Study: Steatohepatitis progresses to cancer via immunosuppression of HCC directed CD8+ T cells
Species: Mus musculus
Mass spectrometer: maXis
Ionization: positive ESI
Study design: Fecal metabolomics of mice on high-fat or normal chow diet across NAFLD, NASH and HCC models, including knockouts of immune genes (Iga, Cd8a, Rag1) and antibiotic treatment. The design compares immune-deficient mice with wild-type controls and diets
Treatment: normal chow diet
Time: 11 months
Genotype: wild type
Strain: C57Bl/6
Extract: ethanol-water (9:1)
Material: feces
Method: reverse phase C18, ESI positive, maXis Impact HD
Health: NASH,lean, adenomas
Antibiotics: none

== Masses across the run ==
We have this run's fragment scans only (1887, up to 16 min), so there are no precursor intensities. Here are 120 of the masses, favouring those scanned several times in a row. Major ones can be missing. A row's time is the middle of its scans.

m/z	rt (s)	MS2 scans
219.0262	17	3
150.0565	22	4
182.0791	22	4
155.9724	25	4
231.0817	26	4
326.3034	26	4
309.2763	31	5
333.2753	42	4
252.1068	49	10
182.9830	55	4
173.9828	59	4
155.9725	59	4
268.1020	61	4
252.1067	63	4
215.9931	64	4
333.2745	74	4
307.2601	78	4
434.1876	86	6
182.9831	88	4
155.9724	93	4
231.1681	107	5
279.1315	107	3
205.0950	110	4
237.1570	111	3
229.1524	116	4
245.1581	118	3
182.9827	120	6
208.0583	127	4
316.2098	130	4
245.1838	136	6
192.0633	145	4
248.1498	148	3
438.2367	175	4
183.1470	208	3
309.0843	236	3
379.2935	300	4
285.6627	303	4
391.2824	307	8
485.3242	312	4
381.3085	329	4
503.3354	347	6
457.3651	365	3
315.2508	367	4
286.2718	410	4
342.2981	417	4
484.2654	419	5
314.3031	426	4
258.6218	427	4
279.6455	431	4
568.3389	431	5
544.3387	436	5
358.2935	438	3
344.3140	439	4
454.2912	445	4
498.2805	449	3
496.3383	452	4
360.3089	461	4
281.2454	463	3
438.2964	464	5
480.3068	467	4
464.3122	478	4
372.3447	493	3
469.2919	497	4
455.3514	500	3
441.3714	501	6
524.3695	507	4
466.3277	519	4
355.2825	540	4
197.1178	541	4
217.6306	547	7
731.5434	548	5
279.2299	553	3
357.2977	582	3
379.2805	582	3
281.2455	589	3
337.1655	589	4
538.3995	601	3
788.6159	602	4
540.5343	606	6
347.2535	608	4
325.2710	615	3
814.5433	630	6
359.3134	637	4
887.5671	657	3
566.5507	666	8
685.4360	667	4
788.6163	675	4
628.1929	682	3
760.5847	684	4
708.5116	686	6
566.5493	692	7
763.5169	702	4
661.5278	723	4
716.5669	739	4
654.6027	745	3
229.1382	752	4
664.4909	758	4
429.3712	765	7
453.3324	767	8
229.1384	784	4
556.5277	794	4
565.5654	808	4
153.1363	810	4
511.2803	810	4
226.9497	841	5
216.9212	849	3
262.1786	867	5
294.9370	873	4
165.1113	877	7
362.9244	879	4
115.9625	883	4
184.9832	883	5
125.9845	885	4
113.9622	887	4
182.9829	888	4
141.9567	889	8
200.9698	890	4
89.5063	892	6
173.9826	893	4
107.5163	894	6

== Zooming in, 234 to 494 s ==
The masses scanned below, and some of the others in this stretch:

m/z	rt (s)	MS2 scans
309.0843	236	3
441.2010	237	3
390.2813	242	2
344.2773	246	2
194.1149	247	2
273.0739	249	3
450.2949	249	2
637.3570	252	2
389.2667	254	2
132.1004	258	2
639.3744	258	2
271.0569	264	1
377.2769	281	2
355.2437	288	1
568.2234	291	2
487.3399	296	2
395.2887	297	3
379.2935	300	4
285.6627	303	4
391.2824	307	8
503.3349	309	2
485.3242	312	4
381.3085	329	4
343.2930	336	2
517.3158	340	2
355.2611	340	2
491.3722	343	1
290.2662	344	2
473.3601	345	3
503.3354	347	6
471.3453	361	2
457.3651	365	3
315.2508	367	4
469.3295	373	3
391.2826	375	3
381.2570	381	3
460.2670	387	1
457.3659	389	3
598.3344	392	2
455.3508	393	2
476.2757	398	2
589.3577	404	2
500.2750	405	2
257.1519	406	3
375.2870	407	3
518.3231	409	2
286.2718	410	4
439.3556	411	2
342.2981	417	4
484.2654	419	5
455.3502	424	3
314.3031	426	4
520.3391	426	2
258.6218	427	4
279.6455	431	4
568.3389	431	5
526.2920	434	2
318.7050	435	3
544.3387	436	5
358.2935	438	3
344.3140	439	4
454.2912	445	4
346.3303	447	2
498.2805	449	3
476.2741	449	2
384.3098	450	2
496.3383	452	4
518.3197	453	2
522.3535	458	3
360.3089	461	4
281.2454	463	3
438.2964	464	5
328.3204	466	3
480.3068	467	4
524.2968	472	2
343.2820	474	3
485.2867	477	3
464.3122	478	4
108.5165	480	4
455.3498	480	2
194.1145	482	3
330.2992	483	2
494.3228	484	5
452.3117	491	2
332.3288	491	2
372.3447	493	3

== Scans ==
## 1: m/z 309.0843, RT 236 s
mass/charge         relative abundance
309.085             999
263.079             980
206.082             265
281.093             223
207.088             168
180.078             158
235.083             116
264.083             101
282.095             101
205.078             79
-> Likely Flazin, O=C(O)c1cc2c([nH]c3ccccc32)c(-c2ccc(CO)o2)n1 (C17H12N2O4, [M+H]+).
Peak assignments:
- 309.085: C17H13N2O4+ (precursor)
- 281.093: C16H13N2O3+ loss of CO
- 263.079: C16H11N2O2+ loss of CH2O2
- 205.078: C14H9N2+
Chance of each structure for C17H12N2O4 [M+H]+:
- Flazin, O=C(O)c1cc2c([nH]c3ccccc32)c(-c2ccc(CO)o2)n1 0.78
- other 0.22

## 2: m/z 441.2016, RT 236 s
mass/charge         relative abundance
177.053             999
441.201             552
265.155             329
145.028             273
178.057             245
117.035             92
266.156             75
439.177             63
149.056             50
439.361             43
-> Likely Diferuloyl putrescine, COc1cc(C=CC(=O)NCCCCNC(=O)C=Cc2ccc(O)c(OC)c2)ccc1O (C24H28N2O6, [M+H]+).
Peak assignments:
- 441.201: C24H29N2O6+ (precursor)
- 265.155: C14H21N2O3+ from *NCCCCNC(=O)C=Cc1ccc(O)c(OC)c1
- 177.053: C10H9O3+ feruloyl acylium
- 149.056: C4H9N2O4+
- 145.028: C9H5O2+
- 117.035: C8H5O+
Chance of each structure for C24H28N2O6 [M+H]+:
- Diferuloyl putrescine, COc1cc(C=CC(=O)NCCCCNC(=O)C=Cc2ccc(O)c(OC)c2)ccc1O 0.88
- other 0.12

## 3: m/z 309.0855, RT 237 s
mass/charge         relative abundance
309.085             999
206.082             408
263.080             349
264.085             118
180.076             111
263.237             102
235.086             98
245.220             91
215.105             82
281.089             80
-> Ion formula C17H13N2O4+; adduct and structure open. This scan alone may not settle the call.

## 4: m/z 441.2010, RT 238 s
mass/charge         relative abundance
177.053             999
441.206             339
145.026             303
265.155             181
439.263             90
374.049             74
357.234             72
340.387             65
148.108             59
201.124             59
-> [M+H]+ of C24H28N2O6; probably Diferuloyl putrescine, COc1cc(C=CC(=O)NCCCCNC(=O)C=Cc2ccc(O)c(OC)c2)ccc1O or a near isomer. Likely class: Cinnamic acids and derivatives.
Peak assignments:
- 441.206: C24H29N2O6+ (precursor)
- 265.155: C14H21N2O3+
- 201.124: C9H17N2O3+
- 177.053: C10H9O3+
Chance of each structure for C24H28N2O6 [M+H]+:
- Diferuloyl putrescine, COc1cc(C=CC(=O)NCCCCNC(=O)C=Cc2ccc(O)c(OC)c2)ccc1O 0.45
- COc1ccc(C=CC(=O)NCCCCNC(=O)C=Cc2ccc(OC)c(O)c2)cc1O 0.11
- other 0.44

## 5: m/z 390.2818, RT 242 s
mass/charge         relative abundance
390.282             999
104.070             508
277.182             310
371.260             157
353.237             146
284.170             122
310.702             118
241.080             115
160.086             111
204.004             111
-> Small ions: 104.070 C4H10NO2+.

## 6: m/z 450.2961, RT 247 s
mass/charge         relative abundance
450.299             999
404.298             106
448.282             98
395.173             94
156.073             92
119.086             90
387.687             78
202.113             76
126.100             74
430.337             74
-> Tentative composition C24H40N3O5+. Another ion of the same compound would help confirm this.

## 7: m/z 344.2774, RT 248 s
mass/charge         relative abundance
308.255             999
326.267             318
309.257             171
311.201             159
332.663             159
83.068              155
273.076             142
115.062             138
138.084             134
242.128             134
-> Ion formula C19H38NO4+; adduct and structure open. This scan alone may not settle the call.

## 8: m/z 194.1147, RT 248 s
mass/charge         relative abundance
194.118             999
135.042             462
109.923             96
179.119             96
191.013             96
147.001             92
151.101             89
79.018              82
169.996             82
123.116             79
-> Precursor loses C3H9N to 135.042.

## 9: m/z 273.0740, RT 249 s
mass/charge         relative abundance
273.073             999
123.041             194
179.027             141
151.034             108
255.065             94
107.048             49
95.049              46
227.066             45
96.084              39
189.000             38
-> Ion formula C15H13O5+; adduct and structure open. This scan alone may not settle the call.

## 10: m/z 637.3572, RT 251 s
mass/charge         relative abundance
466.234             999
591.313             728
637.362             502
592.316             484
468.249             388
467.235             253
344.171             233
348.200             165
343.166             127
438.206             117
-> Precursor loses C2H6O to 591.313.

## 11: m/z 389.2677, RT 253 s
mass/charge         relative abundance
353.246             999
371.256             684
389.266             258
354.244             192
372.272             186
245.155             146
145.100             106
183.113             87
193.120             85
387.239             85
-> Ion C24H37O4+, likely [M+H]+ of C24H36O4; structure open.
Peak assignments:
- 389.266: C24H37O4+ (precursor)
- 371.256: C24H35O3+ loss of H2O
- 353.246: C24H33O2+ loss of 2 H2O
- 245.155: C16H21O2+
- 193.120: C12H17O2+
- 145.100: C11H13+
Chance of each structure for C24H36O4 [M+H]+:
- 3,12-Diketocholanic acid, CC(CCC(=O)O)C1CCC2C3CCC4CC(=O)CCC4(C)C3CC(=O)C12C 0.10
- other 0.90

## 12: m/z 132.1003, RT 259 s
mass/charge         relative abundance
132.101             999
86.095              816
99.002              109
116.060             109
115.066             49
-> Ion C6H14NO2+, likely [M+H]+ of C6H13NO2; structure open. This scan alone may not settle the call.
Peak assignments:
- 132.101: C6H14NO2+ (precursor)
- 86.095: C5H12N+ loss of CH2O2
Chance of each structure for C6H13NO2 [M+H]+:
- Leucine, CC(C)CC(N)C(=O)O 0.24
- other 0.76

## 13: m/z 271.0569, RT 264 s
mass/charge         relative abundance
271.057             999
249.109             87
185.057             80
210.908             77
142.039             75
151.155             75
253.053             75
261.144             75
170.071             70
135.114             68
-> Tentative composition C15H11O5+. This scan alone may not settle the call.

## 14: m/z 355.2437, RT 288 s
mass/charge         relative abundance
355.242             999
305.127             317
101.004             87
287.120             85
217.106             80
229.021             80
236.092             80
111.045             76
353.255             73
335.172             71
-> Tentative composition C18H36NaO5+. Another ion of the same compound would help confirm this.

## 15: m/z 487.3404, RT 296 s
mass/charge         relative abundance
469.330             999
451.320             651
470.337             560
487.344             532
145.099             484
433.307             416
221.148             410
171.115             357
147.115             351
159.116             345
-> Ion formula C30H47O5+; adduct and structure open.
Peak assignments:
- 487.344: C30H47O5+ (precursor)
- 469.330: C30H45O4+ loss of H2O
- 451.320: C30H43O3+ loss of 2 H2O
- 433.307: C30H41O2+ loss of 3 H2O
- 171.115: C13H15+
- 159.116: C12H15+

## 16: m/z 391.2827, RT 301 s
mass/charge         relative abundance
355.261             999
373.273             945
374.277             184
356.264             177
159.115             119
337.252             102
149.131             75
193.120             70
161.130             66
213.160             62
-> Ion formula C24H39O4+; adduct and structure open.
Peak assignments:
- 373.273: C24H37O3+ loss of H2O
- 355.261: C24H35O2+ loss of 2 H2O
- 337.252: C24H33O+ loss of 3 H2O
- 159.115: C12H15+
- 149.131: C11H17+

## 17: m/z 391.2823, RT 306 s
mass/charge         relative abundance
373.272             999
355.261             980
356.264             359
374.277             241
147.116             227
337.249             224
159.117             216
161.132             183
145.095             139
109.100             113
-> Ion formula C24H39O4+; adduct and structure open.
Peak assignments:
- 373.272: C24H37O3+ loss of H2O
- 355.261: C24H35O2+ loss of 2 H2O
- 337.249: C24H33O+ loss of 3 H2O
- 161.132: C12H17+
- 159.117: C12H15+
- 147.116: C11H15+
- 109.100: C8H13+

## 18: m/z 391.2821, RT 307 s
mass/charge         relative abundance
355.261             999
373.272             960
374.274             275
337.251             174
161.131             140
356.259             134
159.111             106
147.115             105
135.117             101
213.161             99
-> Ion C24H39O4+, likely [M+H]+ of C24H38O4; structure open.
Peak assignments:
- 373.272: C24H37O3+ loss of H2O
- 355.261: C24H35O2+ loss of 2 H2O
- 337.251: C24H33O+ loss of 3 H2O
- 213.161: C16H21+
- 161.131: C12H17+
- 135.117: C10H15+

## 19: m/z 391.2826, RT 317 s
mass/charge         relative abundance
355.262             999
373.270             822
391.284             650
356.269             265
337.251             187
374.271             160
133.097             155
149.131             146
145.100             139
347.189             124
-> Ion formula C24H39O4+; adduct and structure open.
Peak assignments:
- 391.284: C24H39O4+ (precursor)
- 373.270: C24H37O3+ loss of H2O
- 355.262: C24H35O2+ loss of 2 H2O
- 337.251: C24H33O+ loss of 3 H2O
- 149.131: C11H17+
- 145.100: C11H13+

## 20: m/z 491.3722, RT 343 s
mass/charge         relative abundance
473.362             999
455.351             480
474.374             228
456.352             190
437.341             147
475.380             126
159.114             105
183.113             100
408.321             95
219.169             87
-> Ion formula C30H51O5+; adduct and structure open.
Peak assignments:
- 473.362: C30H49O4+ loss of H2O
- 455.351: C30H47O3+ loss of 2 H2O
- 437.341: C30H45O2+ loss of 3 H2O

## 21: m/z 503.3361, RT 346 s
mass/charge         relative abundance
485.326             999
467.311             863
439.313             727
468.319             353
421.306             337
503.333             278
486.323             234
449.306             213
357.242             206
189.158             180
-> Ion formula C30H47O6+; adduct and structure open.
Peak assignments:
- 503.333: C30H47O6+ (precursor)
- 485.326: C30H45O5+ loss of H2O
- 467.311: C30H43O4+ loss of 2 H2O
- 449.306: C30H41O3+ loss of 3 H2O
- 421.306: C29H41O2+
- 357.242: C23H33O3+

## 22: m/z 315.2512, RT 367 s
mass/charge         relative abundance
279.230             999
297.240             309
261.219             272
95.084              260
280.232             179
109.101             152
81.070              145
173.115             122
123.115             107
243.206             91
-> Ion formula C18H35O4+; adduct and structure open.
Peak assignments:
- 297.240: C18H33O3+ loss of H2O
- 279.230: C18H31O2+ loss of 2 H2O
- 261.219: C18H29O+ loss of 3 H2O
- 123.115: C9H15+
- 109.101: C8H13+
- 95.084: C7H11+
- 81.070: C6H9+

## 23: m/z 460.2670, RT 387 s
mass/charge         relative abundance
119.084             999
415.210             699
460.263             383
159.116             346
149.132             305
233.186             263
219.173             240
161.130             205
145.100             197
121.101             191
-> Precursor loses C2H7N to 415.210.

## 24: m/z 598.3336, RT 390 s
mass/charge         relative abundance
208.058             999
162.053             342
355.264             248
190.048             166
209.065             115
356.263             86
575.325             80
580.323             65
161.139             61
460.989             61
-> Best formula C31H41F2N7O3 as [M+H]+; not identified further.
Peak assignments:
- 580.323: C31H40F2N7O2+ loss of H2O
- 161.139: C6H17N4O+

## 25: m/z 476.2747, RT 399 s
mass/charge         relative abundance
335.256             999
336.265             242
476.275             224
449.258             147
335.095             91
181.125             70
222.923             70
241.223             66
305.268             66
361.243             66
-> Level 3: LPE 18:3 | C23H42NO7P | [M+H]+. Double-bond position and branching are not determined.
Peak assignments:
- 476.275: C23H43NO7P+ (precursor)
- 336.265: C17H39NO3P+
- 335.256: C21H35O3+
- 305.268: C17H37O4+

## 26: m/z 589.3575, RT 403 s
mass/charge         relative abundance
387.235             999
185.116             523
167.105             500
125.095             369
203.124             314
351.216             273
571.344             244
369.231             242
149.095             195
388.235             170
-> Precursor loses H2O to 571.344.

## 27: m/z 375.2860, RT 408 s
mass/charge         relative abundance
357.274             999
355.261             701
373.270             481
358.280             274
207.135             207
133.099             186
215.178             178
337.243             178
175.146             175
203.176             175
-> Ion formula C24H39O3+; adduct and structure open. This scan alone may not settle the call.

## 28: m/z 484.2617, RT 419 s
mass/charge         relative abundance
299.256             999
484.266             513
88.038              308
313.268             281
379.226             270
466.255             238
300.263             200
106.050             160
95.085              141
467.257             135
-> Tentatively the lipid LPS 15:0 (C21H42NO9P, [M+H]+). This scan alone may not settle the call.
Peak assignments:
- 484.266: C21H43NO9P+ (precursor)
- 466.255: C21H41NO8P+ loss of H2O
- 379.226: C18H36O6P+
- 299.256: C18H35O3+
- 106.050: C3H8NO3+
- 95.085: C7H11+
- 88.038: C3H6NO2+

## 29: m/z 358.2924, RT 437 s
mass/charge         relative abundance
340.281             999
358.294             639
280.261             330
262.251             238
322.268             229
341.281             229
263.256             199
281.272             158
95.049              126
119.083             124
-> Ion formula C20H40NO4+; adduct and structure open. This scan alone may not settle the call.
Peak assignments:
- 358.294: C20H40NO4+ (precursor)
- 340.281: C20H38NO3+ loss of H2O
- 280.261: C18H34NO+ loss of C2H6O3
- 262.251: C18H32N+
- 95.049: C6H7O+

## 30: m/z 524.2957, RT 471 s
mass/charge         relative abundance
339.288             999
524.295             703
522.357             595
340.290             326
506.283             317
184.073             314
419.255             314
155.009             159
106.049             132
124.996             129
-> Ion C24H47NO9P+, likely [M+H]+ of C24H46NO9P; structure open.
Peak assignments:
- 524.295: C24H47NO9P+ (precursor)
- 506.283: C24H45NO8P+ loss of H2O
- 419.255: C21H40O6P+
- 339.288: C21H39O3+
- 184.073: C5H15NO4P+
- 155.009: C3H8O5P+
- 106.049: C3H8NO3+

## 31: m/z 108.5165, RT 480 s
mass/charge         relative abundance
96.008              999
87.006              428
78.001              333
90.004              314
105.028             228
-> No annotation.

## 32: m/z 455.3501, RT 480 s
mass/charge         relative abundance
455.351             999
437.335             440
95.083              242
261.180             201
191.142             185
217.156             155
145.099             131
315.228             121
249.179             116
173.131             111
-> Ion formula C30H47O3+; adduct and structure open. This scan alone may not settle the call.

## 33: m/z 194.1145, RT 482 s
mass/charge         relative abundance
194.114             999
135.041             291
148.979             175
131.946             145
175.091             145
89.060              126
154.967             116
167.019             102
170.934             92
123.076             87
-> Precursor loses C3H9N to 135.041. Small ions: 89.060 C4H9O2+. Commonly read as 89.060 (polyethylene glycol unit), though other structures fit.

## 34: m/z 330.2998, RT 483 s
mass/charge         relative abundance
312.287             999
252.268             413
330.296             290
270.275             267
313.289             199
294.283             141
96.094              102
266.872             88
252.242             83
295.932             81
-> Tentative composition C19H40NO3+.
Peak assignments:
- 330.296: C19H40NO3+ (precursor)
- 312.287: C19H38NO2+ loss of H2O
- 252.268: C17H34N+ loss of C2H6O3

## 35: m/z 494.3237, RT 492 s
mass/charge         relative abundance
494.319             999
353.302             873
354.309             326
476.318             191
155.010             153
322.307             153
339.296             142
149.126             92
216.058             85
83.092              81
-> Tentatively the lipid LPE 19:1 (C24H48NO7P, [M+H]+).
Peak assignments:
- 494.319: C24H49NO7P+ (precursor)
- 476.318: C24H47NO6P+ loss of H2O
- 353.302: C22H41O3+
- 322.307: C21H40NO+
- 155.010: C3H8O5P+

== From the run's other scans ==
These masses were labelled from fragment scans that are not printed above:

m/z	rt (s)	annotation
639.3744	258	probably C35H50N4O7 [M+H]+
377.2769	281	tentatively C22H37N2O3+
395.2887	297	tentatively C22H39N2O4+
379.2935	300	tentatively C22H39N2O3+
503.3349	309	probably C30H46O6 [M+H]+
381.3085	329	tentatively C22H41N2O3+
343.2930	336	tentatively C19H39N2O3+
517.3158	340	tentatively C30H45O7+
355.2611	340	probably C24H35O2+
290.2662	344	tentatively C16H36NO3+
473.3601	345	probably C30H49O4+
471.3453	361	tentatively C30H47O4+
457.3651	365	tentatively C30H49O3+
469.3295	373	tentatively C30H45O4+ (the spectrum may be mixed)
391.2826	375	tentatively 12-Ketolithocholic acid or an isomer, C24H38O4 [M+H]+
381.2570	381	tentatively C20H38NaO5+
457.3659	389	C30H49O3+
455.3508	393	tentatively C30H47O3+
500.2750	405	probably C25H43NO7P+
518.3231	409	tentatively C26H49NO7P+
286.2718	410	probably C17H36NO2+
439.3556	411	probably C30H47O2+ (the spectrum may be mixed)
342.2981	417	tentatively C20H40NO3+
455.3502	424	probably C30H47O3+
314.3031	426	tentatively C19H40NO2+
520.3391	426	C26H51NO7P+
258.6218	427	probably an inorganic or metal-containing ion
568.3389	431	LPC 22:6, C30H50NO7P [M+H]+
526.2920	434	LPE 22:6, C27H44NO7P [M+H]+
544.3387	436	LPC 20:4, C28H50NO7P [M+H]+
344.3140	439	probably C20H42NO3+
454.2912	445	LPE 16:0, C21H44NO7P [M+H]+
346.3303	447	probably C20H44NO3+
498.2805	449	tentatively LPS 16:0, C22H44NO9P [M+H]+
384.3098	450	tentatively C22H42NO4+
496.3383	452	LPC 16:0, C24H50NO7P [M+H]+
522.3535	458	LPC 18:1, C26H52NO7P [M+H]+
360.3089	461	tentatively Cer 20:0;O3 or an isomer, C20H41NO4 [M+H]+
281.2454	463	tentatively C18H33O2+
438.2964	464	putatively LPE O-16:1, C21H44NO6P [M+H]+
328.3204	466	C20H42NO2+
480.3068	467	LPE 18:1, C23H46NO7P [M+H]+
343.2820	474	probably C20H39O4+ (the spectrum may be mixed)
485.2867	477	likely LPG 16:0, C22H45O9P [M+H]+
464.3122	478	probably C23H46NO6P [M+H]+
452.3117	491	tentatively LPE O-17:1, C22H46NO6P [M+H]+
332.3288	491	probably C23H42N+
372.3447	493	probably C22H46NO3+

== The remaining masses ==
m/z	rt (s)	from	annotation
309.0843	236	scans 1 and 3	likely Flazin, C17H12N2O4 [M+H]+
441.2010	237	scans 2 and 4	likely Diferuloyl putrescine, C24H28N2O6 [M+H]+
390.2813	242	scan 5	unlabelled
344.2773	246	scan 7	probably C19H38NO4+
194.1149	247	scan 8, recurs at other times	unlabelled (perhaps background, or a peak's tail)
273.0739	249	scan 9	probably C15H13O5+
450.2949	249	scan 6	tentatively C24H40N3O5+
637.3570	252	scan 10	unlabelled
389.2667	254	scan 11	probably C24H36O4 [M+H]+
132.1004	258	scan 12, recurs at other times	probably C6H13NO2 [M+H]+ (perhaps background, or a peak's tail)
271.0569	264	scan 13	tentatively C15H11O5+
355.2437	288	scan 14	tentatively C18H36NaO5+
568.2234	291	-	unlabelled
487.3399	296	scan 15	C30H47O5+
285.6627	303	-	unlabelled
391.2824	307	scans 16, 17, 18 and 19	probably C24H38O4 [M+H]+
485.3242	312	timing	probably [M+H-H2O]+ of the molecule that gives 503.3349 (C30H46O6)
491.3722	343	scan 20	C30H51O5+
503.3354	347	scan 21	C30H47O6+
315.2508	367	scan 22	C18H35O4+
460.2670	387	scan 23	unlabelled
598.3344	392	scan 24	probably C31H41F2N7O3 [M+H]+
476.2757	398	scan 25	LPE 18:3, C23H42NO7P [M+H]+
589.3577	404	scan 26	unlabelled
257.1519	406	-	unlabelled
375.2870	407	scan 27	probably C24H39O3+
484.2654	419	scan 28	tentatively LPS 15:0, C21H42NO9P [M+H]+
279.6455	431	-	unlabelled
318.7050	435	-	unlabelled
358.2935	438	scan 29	probably C20H40NO4+
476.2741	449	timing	probably [M+Na]+ of the molecule that gives 454.2912 (LPE 16:0)
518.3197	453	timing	probably [M+Na]+ of the molecule that gives 496.3383 (LPC 16:0)
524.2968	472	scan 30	probably C24H46NO9P [M+H]+
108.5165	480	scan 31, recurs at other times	unlabelled (perhaps background, or a peak's tail)
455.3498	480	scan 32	probably C30H47O3+
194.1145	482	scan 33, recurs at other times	unlabelled (perhaps background, or a peak's tail)
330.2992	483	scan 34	tentatively C19H40NO3+
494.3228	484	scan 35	tentatively LPE 19:1, C24H48NO7P [M+H]+

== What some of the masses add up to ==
- At 309 s, 2 masses probably come from one molecule, C30H46O6: 503.3349 [M+H]+ and 485.3242 [M+H-H2O]+.
- At 445 s, 2 masses probably come from one molecule, LPE 16:0 (C21H44NO7P): 454.2912 [M+H]+ and 476.2741 [M+Na]+.
- At 452 s, 2 masses probably come from one molecule, LPC 16:0 (C24H50NO7P): 496.3383 [M+H]+ and 518.3197 [M+Na]+.